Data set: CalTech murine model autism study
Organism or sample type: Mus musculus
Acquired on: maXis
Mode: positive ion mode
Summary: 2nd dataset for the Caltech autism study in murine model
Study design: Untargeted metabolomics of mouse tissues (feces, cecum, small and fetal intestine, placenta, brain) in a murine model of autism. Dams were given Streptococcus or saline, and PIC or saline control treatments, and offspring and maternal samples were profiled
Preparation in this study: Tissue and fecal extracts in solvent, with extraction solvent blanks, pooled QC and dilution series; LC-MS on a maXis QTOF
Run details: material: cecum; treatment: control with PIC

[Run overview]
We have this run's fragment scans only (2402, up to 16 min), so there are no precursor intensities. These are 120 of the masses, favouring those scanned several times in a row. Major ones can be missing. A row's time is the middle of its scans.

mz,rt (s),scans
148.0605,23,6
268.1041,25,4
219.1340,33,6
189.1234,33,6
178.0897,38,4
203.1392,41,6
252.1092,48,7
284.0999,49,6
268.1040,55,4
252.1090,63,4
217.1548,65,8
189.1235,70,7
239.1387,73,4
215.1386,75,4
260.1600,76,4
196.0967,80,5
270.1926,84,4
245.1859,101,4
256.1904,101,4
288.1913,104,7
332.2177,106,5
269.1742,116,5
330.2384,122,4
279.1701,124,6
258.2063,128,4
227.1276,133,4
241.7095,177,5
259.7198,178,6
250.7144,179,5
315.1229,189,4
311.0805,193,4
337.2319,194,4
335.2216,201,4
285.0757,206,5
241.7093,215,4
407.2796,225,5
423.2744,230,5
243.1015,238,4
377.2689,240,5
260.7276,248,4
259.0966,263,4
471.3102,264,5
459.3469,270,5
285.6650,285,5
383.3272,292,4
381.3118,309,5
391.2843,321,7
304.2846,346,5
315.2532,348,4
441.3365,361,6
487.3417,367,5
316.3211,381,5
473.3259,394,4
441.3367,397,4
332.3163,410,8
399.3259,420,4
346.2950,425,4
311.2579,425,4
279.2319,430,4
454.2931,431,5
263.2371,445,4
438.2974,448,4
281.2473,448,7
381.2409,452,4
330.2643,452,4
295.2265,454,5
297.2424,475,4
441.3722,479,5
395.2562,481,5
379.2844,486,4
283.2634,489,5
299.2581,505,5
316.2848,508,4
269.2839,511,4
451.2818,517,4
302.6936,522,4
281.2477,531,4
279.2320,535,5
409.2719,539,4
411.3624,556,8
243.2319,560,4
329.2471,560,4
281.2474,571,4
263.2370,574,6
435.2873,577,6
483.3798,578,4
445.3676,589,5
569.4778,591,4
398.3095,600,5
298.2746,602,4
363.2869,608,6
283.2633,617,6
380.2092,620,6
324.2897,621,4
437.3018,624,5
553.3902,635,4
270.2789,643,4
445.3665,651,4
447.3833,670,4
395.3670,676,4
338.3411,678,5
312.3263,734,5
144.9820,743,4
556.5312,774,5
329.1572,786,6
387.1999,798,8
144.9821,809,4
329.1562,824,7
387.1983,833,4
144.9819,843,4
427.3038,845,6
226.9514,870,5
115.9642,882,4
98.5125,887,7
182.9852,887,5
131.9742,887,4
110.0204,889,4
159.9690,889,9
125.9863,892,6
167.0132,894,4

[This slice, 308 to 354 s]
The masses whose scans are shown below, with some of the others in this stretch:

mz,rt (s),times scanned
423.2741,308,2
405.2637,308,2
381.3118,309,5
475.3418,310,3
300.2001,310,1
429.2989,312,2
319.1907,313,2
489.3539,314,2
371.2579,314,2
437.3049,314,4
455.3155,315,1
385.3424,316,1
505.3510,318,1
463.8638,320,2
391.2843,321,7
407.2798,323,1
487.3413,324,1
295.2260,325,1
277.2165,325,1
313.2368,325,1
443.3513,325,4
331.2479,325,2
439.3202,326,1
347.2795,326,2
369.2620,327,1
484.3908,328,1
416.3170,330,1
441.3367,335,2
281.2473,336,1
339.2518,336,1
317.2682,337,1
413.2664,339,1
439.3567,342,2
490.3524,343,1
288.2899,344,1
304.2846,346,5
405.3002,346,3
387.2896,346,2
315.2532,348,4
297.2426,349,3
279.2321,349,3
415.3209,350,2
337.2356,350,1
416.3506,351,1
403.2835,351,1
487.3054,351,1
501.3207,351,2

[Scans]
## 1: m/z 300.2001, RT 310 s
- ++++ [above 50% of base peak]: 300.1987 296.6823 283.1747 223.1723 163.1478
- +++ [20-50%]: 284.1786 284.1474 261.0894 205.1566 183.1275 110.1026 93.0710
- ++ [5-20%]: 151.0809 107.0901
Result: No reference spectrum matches. No confident formula. Mass differences fit NH3 to 283.1747. Low-mass fragments fit 163.1478 C12H19+, 93.0710 C7H9+.

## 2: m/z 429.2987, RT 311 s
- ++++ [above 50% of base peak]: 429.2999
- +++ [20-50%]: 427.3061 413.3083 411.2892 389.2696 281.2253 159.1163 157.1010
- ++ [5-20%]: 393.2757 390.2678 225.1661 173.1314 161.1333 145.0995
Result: Composition C27H41O4+; not identified further. Confidence 0.97.
Annotated peaks: 157.1010 = C12H13+; 159.1163 = C12H15+; 161.1333 = C12H17+; 173.1314 = C13H17+; 281.2253 = C21H29+ (C6H12O4 lost); 389.2696 = C24H37O4+ (C3H4 lost); 393.2757 = C27H37O2+ (2 H2O lost); 411.2892 = C27H39O3+ (H2O lost); 429.2999 = precursor

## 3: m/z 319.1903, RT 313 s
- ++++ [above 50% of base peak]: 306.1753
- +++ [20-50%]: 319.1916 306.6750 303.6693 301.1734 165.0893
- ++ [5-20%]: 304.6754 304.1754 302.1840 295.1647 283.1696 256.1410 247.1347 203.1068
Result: Best ion formula, uncertain: C19H27O4+. Some main peaks are unassigned, so the spectrum may be mixed.

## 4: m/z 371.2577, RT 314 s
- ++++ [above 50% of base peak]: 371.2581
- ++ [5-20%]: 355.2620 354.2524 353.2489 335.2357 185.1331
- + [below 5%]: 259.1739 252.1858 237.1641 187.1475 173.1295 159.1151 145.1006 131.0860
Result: Composition C24H35O3+; not identified further. Confidence 0.98. Likely class: Steroids and steroid derivatives. Possibly formed in the source.
Annotated peaks: 131.0860 = C10H11+; 145.1006 = C11H13+; 185.1331 = C14H17+ (C10H18O3 lost); 187.1475 = C14H19+ (C10H16O3 lost); 237.1641 = C18H21+ (C6H14O3 lost); 335.2357 = C24H31O+ (2 H2O lost); 353.2489 = C24H33O2+ (H2O lost); 371.2581 = precursor

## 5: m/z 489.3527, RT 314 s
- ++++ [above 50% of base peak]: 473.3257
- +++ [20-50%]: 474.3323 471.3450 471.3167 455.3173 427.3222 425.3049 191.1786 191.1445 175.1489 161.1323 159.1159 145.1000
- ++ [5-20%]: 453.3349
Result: Best ion formula, uncertain: C30H49O5+. This scan alone may not settle the call. Confidence 0.89.
Annotated peaks: 145.1000 = C11H13+; 159.1159 = C12H15+; 161.1323 = C12H17+; 175.1489 = C13H19+; 191.1445 = C13H19O+; 191.1786 = C14H23+; 425.3049 = C28H41O3+; 427.3222 = C28H43O3+ (C2H6O2 lost); 453.3349 = C30H45O3+ (2 H2O lost); 455.3173 = C29H43O4+; 471.3450 = C30H47O4+ (H2O lost); 473.3257 = C29H45O5+ (CH4 lost)
Chance of each structure for C30H48O5 [M+H]+: euscaphic acid, CC1CCC2(C(=O)O)CCC3(C)C(=CCC4C5(C)CC(O)C(O)C(C)(C)C5CCC43C)C2C1(C)O: 6%; Asiatic Acid, CC1CCC2(C(=O)O)CCC3(C)C(=CCC4C5(C)CC(O)C(O)C(C)(CO)C5CCC43C)C2C1C: 4%; Caulophyllogenin, CC1(C)CCC2(C(=O)O)C(O)CC3(C)C(=CCC4C5(C)CCC(O)C(C)(CO)C5CCC43C)C2C1: 4%; Glyyunnansapogenin B, CC12CCC3(C)C(=CCC4C5(C)CCC(O)C(C)(CO)C5CCC43C)C1CC(C)(C(=O)O)C(O)C2: 3%; none of these: 83%

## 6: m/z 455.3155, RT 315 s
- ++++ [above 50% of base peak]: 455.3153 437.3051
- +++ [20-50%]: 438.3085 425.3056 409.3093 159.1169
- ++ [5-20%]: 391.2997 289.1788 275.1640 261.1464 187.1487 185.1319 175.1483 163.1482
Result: Composition C29H43O4+; not identified further. Confidence 1.00.
Annotated peaks: 159.1169 = C12H15+; 163.1482 = C12H19+; 175.1483 = C13H19+; 185.1319 = C14H17+; 187.1487 = C14H19+; 261.1464 = C16H21O3+ (C13H22O lost); 275.1640 = C17H23O3+ (C12H20O lost); 289.1788 = C18H25O3+ (C11H18O lost); 391.2997 = C28H39O+ (CH2O2 + H2O lost); 409.3093 = C28H41O2+ (CH2O2 lost); 425.3056 = C28H41O3+ (CH2O lost); 437.3051 = C29H41O3+ (H2O lost); 455.3153 = precursor

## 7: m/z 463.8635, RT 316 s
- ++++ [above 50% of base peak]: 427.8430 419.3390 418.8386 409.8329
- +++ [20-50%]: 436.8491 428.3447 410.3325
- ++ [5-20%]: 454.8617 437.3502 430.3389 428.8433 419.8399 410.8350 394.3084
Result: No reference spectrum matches. No confident formula. Mass differences fit 2 H2O to 427.8430, 3 H2O to 409.8329.

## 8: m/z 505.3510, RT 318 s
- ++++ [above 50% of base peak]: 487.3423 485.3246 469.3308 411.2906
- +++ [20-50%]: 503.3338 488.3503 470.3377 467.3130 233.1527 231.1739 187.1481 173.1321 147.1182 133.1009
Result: Likely formula C30H48O6 ([M+H]+, ion C30H49O6+). Confidence 0.88.
Annotated peaks: 133.1009 = C10H13+; 173.1321 = C13H17+; 187.1481 = C14H19+; 231.1739 = C16H23O+; 233.1527 = C15H21O2+; 411.2906 = C27H39O3+; 469.3308 = C30H45O4+ (2 H2O lost); 487.3423 = C30H47O5+ (H2O lost)

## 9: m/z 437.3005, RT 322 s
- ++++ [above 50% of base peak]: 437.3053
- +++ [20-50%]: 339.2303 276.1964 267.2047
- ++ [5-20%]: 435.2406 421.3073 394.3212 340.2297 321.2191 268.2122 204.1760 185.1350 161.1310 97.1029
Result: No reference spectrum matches. Tentative formulas, best first: C24H41N2O5+ 0.33.

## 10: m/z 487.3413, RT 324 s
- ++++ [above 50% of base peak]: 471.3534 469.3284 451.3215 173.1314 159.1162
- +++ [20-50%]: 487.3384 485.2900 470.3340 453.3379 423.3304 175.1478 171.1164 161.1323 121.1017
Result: Composition C30H47O5+; not identified further. Confidence 1.00.
Annotated peaks: 121.1017 = C9H13+; 159.1162 = C12H15+; 161.1323 = C12H17+; 171.1164 = C13H15+; 173.1314 = C13H17+; 175.1478 = C13H19+; 451.3215 = C30H43O3+ (2 H2O lost); 469.3284 = C30H45O4+ (H2O lost); 487.3384 = precursor

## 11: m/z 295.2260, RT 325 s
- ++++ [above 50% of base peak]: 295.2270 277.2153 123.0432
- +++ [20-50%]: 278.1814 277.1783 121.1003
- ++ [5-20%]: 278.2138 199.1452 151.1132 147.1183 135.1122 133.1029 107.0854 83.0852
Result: Composition C18H31O3+; not identified further. Confidence 0.99.
Annotated peaks: 83.0852 = C6H11+; 107.0854 = C8H11+ (C10H20O3 lost); 121.1003 = C9H13+ (C9H18O3 lost); 123.0432 = C7H7O2+ (C11H24O lost); 277.2153 = C18H29O2+ (H2O lost); 295.2270 = precursor

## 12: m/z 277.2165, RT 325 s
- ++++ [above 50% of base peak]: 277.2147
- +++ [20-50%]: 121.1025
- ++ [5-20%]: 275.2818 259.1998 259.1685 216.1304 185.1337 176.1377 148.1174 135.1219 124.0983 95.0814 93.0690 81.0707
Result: Best ion formula, uncertain: C18H29O2+.

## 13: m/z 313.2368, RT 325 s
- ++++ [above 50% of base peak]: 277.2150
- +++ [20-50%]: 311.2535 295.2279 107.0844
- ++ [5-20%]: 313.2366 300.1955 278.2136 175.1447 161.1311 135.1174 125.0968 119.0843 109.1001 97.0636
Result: Composition C18H33O4+; not identified further. Confidence 0.98.
Annotated peaks: 97.0636 = C6H9O+; 107.0844 = C8H11+; 109.1001 = C8H13+; 119.0843 = C9H11+; 125.0968 = C8H13O+ (C10H20O3 lost); 135.1174 = C10H15+ (C8H18O4 lost); 161.1311 = C12H17+; 277.2150 = C18H29O2+ (2 H2O lost); 295.2279 = C18H31O3+ (H2O lost); 313.2366 = precursor

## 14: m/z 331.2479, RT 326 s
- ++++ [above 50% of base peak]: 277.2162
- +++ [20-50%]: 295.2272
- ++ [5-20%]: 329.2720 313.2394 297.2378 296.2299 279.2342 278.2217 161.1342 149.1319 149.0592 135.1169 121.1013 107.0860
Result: Likely formula C18H34O5 ([M+H]+, ion C18H35O5+). Confidence 0.95. Likely class: Fatty Acyls.
Annotated peaks: 107.0860 = C8H11+; 121.1013 = C9H13+; 135.1169 = C10H15+; 149.0592 = C9H9O2+; 149.1319 = C11H17+; 277.2162 = C18H29O2+ (3 H2O lost); 295.2272 = C18H31O3+ (2 H2O lost); 313.2394 = C18H33O4+ (H2O lost)

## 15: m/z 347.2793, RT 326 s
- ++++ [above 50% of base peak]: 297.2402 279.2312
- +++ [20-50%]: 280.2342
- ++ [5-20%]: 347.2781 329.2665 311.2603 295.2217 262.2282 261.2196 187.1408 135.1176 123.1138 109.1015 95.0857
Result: Likely formula C19H38O5 ([M+H]+, ion C19H39O5+). Confidence 0.80. Likely class: Fatty Acyls.
Annotated peaks: 95.0857 = C7H11+; 109.1015 = C8H13+; 135.1176 = C10H15+; 261.2196 = C18H29O+; 279.2312 = C18H31O2+; 297.2402 = C18H33O3+; 311.2603 = C19H35O3+ (2 H2O lost); 329.2665 = C19H37O4+ (H2O lost); 347.2781 = precursor
Chance of each structure for C19H38O5 [M+H]+: methyl 9,10,18-trihydroxyoctadecanoate, COC(=O)CCCCCCCC(O)C(O)CCCCCCCCO: 12%; methyl 9,10,12-trihydroxyoctadecanoate, CCCCCCC(O)CC(O)C(O)CCCCCCCC(=O)OC: 9%; methyl 9,10,11-trihydroxyoctadecanoate, CCCCCCCC(O)C(O)C(O)CCCCCCCC(=O)OC: 8%; methyl (9S,12S,13S)-9,12,13-trihydroxyoctadecanoate, CCCCCC(O)C(O)CCC(O)CCCCCCCC(=O)OC: 7%; methyl 11,12,13-trihydroxyoctadecanoate, CCCCCC(O)C(O)C(O)CCCCCCCCCC(=O)OC: 7%; none of these: 57%

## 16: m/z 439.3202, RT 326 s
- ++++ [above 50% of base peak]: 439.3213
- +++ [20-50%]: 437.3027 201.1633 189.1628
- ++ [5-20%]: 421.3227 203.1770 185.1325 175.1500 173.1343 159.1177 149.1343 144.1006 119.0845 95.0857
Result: Composition C29H43O3+; not identified further.

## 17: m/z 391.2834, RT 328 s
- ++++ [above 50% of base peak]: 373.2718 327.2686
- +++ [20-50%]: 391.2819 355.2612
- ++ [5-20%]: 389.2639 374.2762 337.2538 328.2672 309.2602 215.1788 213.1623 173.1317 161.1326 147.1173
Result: [M+H]+ of C24H38O4. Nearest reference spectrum 12-Ketolithocholic acid, CC(CCC(=O)O)C1CCC2C3CCC4CC(O)CCC4(C)C3CC(=O)C12C; the fit is partial, so an isomer is as likely. (Lipids and lipid-like molecules > Steroids and steroid derivatives).
Annotated peaks: 147.1173 = C11H15+; 161.1326 = C12H17+; 173.1317 = C13H17+; 213.1623 = C16H21+ (C8H18O4 lost); 215.1788 = C16H23+ (C8H16O4 lost); 327.2686 = C23H35O+ (CH2O2 + H2O lost); 337.2538 = C24H33O+ (3 H2O lost); 355.2612 = C24H35O2+ (2 H2O lost); 373.2718 = C24H37O3+ (H2O lost); 391.2819 = precursor

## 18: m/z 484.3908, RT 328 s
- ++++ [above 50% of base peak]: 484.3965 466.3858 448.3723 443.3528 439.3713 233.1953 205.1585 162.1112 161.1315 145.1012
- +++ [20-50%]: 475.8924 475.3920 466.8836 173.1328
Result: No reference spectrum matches. No confident formula. Mass differences fit 2 H2O to 448.3723, CH3NO to 439.3713. Low-mass fragments fit 173.1328 C13H17+, 145.1012 C11H13+.

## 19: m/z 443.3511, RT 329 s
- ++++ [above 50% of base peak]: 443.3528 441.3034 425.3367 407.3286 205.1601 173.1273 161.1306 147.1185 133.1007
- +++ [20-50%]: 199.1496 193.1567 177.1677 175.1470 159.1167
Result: Composition C29H47O3+; not identified further.

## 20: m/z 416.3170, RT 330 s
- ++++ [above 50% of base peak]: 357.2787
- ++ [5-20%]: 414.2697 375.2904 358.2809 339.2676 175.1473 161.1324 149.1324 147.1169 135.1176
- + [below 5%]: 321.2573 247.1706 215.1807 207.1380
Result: Composition C26H42NO3+; not identified further. Confidence 0.93. Likely class: Steroids and steroid derivatives. This scan alone may not settle the call.
Annotated peaks: 135.1176 = C10H15+; 147.1169 = C11H15+; 149.1324 = C11H17+; 161.1324 = C12H17+; 175.1473 = C13H19+; 207.1380 = C13H19O2+; 215.1807 = C16H23+; 247.1706 = C16H23O2+ (C10H19NO lost); 321.2573 = C24H33+; 339.2676 = C24H35O+ (C2H7NO2 lost); 357.2787 = C24H37O2+ (C2H5NO lost); 375.2904 = C24H39O3+ (C2H3N lost)

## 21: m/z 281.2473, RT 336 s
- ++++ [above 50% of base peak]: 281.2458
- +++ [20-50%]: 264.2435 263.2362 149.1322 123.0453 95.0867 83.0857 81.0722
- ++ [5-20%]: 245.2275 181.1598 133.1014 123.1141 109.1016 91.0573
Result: Composition C18H33O2+; not identified further.

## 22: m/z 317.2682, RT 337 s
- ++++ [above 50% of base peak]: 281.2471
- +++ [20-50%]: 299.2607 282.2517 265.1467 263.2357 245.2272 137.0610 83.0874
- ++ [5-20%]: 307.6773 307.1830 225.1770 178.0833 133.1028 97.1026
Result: Likely formula C18H36O4 ([M+H]+, ion C18H37O4+).

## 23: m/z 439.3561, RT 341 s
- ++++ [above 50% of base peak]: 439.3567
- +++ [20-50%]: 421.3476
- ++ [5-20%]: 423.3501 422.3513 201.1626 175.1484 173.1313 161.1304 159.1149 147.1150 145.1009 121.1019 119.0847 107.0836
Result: Composition C30H47O2+; not identified further. Confidence 1.00.
Annotated peaks: 119.0847 = C9H11+; 121.1019 = C9H13+; 145.1009 = C11H13+; 173.1313 = C13H17+; 175.1484 = C13H19+; 201.1626 = C15H21+; 421.3476 = C30H45O+ (H2O lost); 439.3567 = precursor

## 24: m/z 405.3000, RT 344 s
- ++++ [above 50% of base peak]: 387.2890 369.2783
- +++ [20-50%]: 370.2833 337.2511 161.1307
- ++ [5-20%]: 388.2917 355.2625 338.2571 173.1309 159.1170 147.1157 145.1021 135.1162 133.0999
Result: Likely formula C25H40O4 ([M+H]+, ion C25H41O4+). Confidence 0.94. Likely class: Steroids and steroid derivatives.
Annotated peaks: 133.0999 = C10H13+; 135.1162 = C10H15+; 145.1021 = C11H13+; 147.1157 = C11H15+; 159.1170 = C12H15+; 337.2511 = C24H33O+; 355.2625 = C24H35O2+; 369.2783 = C25H37O2+ (2 H2O lost); 387.2890 = C25H39O3+ (H2O lost)

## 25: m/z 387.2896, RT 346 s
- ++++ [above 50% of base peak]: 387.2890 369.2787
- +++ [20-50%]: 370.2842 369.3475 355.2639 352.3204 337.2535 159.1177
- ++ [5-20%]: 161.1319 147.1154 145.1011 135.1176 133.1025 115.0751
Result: Elutes with scan 24, and together they fit one molecule, C25H40O4, as [M+H]+ there and [M+H-H2O]+ here. The ion is then C25H39O3+.
Annotated peaks: 115.0751 = C6H11O2+; 135.1176 = C10H15+; 145.1011 = C11H13+; 159.1177 = C12H15+; 161.1319 = C12H17+; 337.2535 = C24H33O+; 355.2639 = C24H35O2+ (CH4O lost); 369.2787 = C25H37O2+ (H2O lost); 387.2890 = precursor

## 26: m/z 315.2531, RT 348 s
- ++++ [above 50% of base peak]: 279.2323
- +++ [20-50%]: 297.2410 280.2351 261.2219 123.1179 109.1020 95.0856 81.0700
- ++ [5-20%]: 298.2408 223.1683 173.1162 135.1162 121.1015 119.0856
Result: Composition C18H35O4+; not identified further. Confidence 1.00.
Annotated peaks: 81.0700 = C6H9+; 95.0856 = C7H11+; 109.1020 = C8H13+; 119.0856 = C9H11+; 121.1015 = C9H13+; 123.1179 = C9H15+ (C9H20O4 lost); 135.1162 = C10H15+; 173.1162 = C9H17O3+ (C9H18O lost); 261.2219 = C18H29O+ (3 H2O lost); 279.2323 = C18H31O2+ (2 H2O lost); 297.2410 = C18H33O3+ (H2O lost)

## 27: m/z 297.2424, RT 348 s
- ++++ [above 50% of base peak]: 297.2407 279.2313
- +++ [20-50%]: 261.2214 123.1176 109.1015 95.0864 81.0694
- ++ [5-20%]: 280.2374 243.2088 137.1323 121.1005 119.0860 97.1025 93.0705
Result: Composition C18H33O3+; not identified further. Confidence 1.00.
Annotated peaks: 81.0694 = C6H9+; 93.0705 = C7H9+; 95.0864 = C7H11+; 97.1025 = C7H13+; 109.1015 = C8H13+ (C10H20O3 lost); 119.0860 = C9H11+; 121.1005 = C9H13+ (C9H20O3 lost); 123.1176 = C9H15+ (C9H18O3 lost); 137.1323 = C10H17+ (C8H16O3 lost); 243.2088 = C18H27+ (3 H2O lost); 261.2214 = C18H29O+ (2 H2O lost); 279.2313 = C18H31O2+ (H2O lost); 297.2407 = precursor

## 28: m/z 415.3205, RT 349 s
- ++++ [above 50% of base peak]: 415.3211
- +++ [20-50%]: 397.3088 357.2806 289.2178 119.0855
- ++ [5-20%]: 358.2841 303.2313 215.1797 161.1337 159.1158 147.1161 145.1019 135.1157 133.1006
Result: Composition C27H43O3+; not identified further. Confidence 1.00. Likely class: Steroids and steroid derivatives.
Annotated peaks: 119.0855 = C9H11+; 133.1006 = C10H13+; 135.1157 = C10H15+; 145.1019 = C11H13+; 147.1161 = C11H15+; 159.1158 = C12H15+; 161.1337 = C12H17+; 215.1797 = C16H23+; 289.2178 = C19H29O2+ (C8H14O lost); 303.2313 = C20H31O2+ (C7H12O lost); 357.2806 = C24H37O2+ (C3H6O lost); 397.3088 = C27H41O2+ (H2O lost); 415.3211 = precursor

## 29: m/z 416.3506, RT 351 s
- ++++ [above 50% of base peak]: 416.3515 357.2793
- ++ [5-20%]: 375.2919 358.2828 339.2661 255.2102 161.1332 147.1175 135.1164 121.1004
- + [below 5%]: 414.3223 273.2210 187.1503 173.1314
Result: Best ion formula, uncertain: C27H46NO2+. Confidence 0.86.
Annotated peaks: 121.1004 = C9H13+; 135.1164 = C10H15+; 147.1175 = C11H15+; 161.1332 = C12H17+; 173.1314 = C13H17+; 255.2102 = C19H27+ (C8H19NO2 lost); 273.2210 = C19H29O+ (C8H17NO lost); 339.2661 = C24H35O+; 357.2793 = C24H37O2+ (C3H9N lost); 416.3515 = precursor

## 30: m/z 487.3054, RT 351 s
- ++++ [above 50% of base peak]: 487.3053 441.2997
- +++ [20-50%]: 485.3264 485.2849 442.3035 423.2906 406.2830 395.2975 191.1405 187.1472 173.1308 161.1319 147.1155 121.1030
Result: Composition C29H43O6+; not identified further.

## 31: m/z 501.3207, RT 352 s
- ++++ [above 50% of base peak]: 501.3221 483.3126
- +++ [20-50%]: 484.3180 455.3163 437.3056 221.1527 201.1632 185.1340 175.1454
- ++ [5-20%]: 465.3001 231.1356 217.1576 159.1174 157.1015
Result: Composition C30H45O6+; not identified further. Confidence 1.00.
Annotated peaks: 157.1015 = C12H13+; 159.1174 = C12H15+; 201.1632 = C15H21+; 217.1576 = C15H21O+; 221.1527 = C14H21O2+; 437.3056 = C29H41O3+ (CH2O2 + H2O lost); 455.3163 = C29H43O4+ (CH2O2 lost); 465.3001 = C30H41O4+ (2 H2O lost); 483.3126 = C30H43O5+ (H2O lost); 501.3221 = precursor

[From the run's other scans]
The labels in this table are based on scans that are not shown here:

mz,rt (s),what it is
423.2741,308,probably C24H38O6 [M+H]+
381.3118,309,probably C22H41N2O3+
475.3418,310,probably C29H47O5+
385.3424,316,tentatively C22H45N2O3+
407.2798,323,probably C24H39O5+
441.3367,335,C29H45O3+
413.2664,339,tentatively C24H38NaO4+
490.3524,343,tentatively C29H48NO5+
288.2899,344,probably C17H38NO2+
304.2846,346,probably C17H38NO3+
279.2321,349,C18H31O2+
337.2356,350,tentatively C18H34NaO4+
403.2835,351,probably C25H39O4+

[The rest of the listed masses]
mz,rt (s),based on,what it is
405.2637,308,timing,probably [M+H-H2O]+ of the molecule that gives 423.2741 (C24H38O6)
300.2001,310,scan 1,unknown
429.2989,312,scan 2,C27H41O4+
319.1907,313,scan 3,tentatively C19H27O4+ (the spectrum may be mixed)
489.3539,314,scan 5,tentatively C30H49O5+
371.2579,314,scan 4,C24H35O3+
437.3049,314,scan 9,unknown
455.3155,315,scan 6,C29H43O4+
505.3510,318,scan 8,probably C30H48O6 [M+H]+
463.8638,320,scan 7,unknown
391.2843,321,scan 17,"tentatively 12-Ketolithocholic acid or an isomer, C24H38O4 [M+H]+"
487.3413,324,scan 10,C30H47O5+
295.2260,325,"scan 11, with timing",probably [M+H-2H2O]+ of the molecule that gives 331.2479 (C18H34O5)
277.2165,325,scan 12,tentatively C18H29O2+
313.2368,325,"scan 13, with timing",probably [M+H-H2O]+ of the molecule that gives 331.2479 (C18H34O5)
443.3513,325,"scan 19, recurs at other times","probably C29H47O3+ (perhaps background, or a peak's tail)"
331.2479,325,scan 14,probably C18H34O5 [M+H]+
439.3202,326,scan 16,probably C29H43O3+
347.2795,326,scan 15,probably C19H38O5 [M+H]+
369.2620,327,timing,probably [M+Na]+ of the molecule that gives 347.2795 (C19H38O5)
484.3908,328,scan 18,unknown
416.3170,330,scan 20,probably C26H42NO3+
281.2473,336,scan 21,probably C18H33O2+
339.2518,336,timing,probably [M+Na]+ of the molecule that gives 317.2682 (C18H36O4)
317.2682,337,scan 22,probably C18H36O4 [M+H]+
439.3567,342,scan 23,C30H47O2+
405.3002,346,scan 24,probably C25H40O4 [M+H]+
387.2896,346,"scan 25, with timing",probably [M+H-H2O]+ of the molecule that gives 405.3002 (C25H40O4)
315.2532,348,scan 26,C18H35O4+
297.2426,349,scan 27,C18H33O3+
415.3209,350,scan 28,C27H43O3+
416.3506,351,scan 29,tentatively C27H46NO2+
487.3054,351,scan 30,probably C29H43O6+
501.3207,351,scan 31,C30H45O6+

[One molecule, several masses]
- At 308 s, 2 masses probably come from one molecule, C24H38O6: 423.2741 [M+H]+ and 405.2637 [M+H-H2O]+.
- At 325 s, 3 masses probably come from one molecule, C18H34O5: 331.2479 [M+H]+, 313.2368 [M+H-H2O]+ and 295.2260 [M+H-2H2O]+.
- At 326 s, 2 masses probably come from one molecule, C19H38O5: 347.2795 [M+H]+ and 369.2620 [M+Na]+.
- At 337 s, 2 masses probably come from one molecule, C18H36O4: 317.2682 [M+H]+ and 339.2518 [M+Na]+.
- At 346 s, 2 masses probably come from one molecule, C25H40O4: 405.3002 [M+H]+ and 387.2896 [M+H-H2O]+.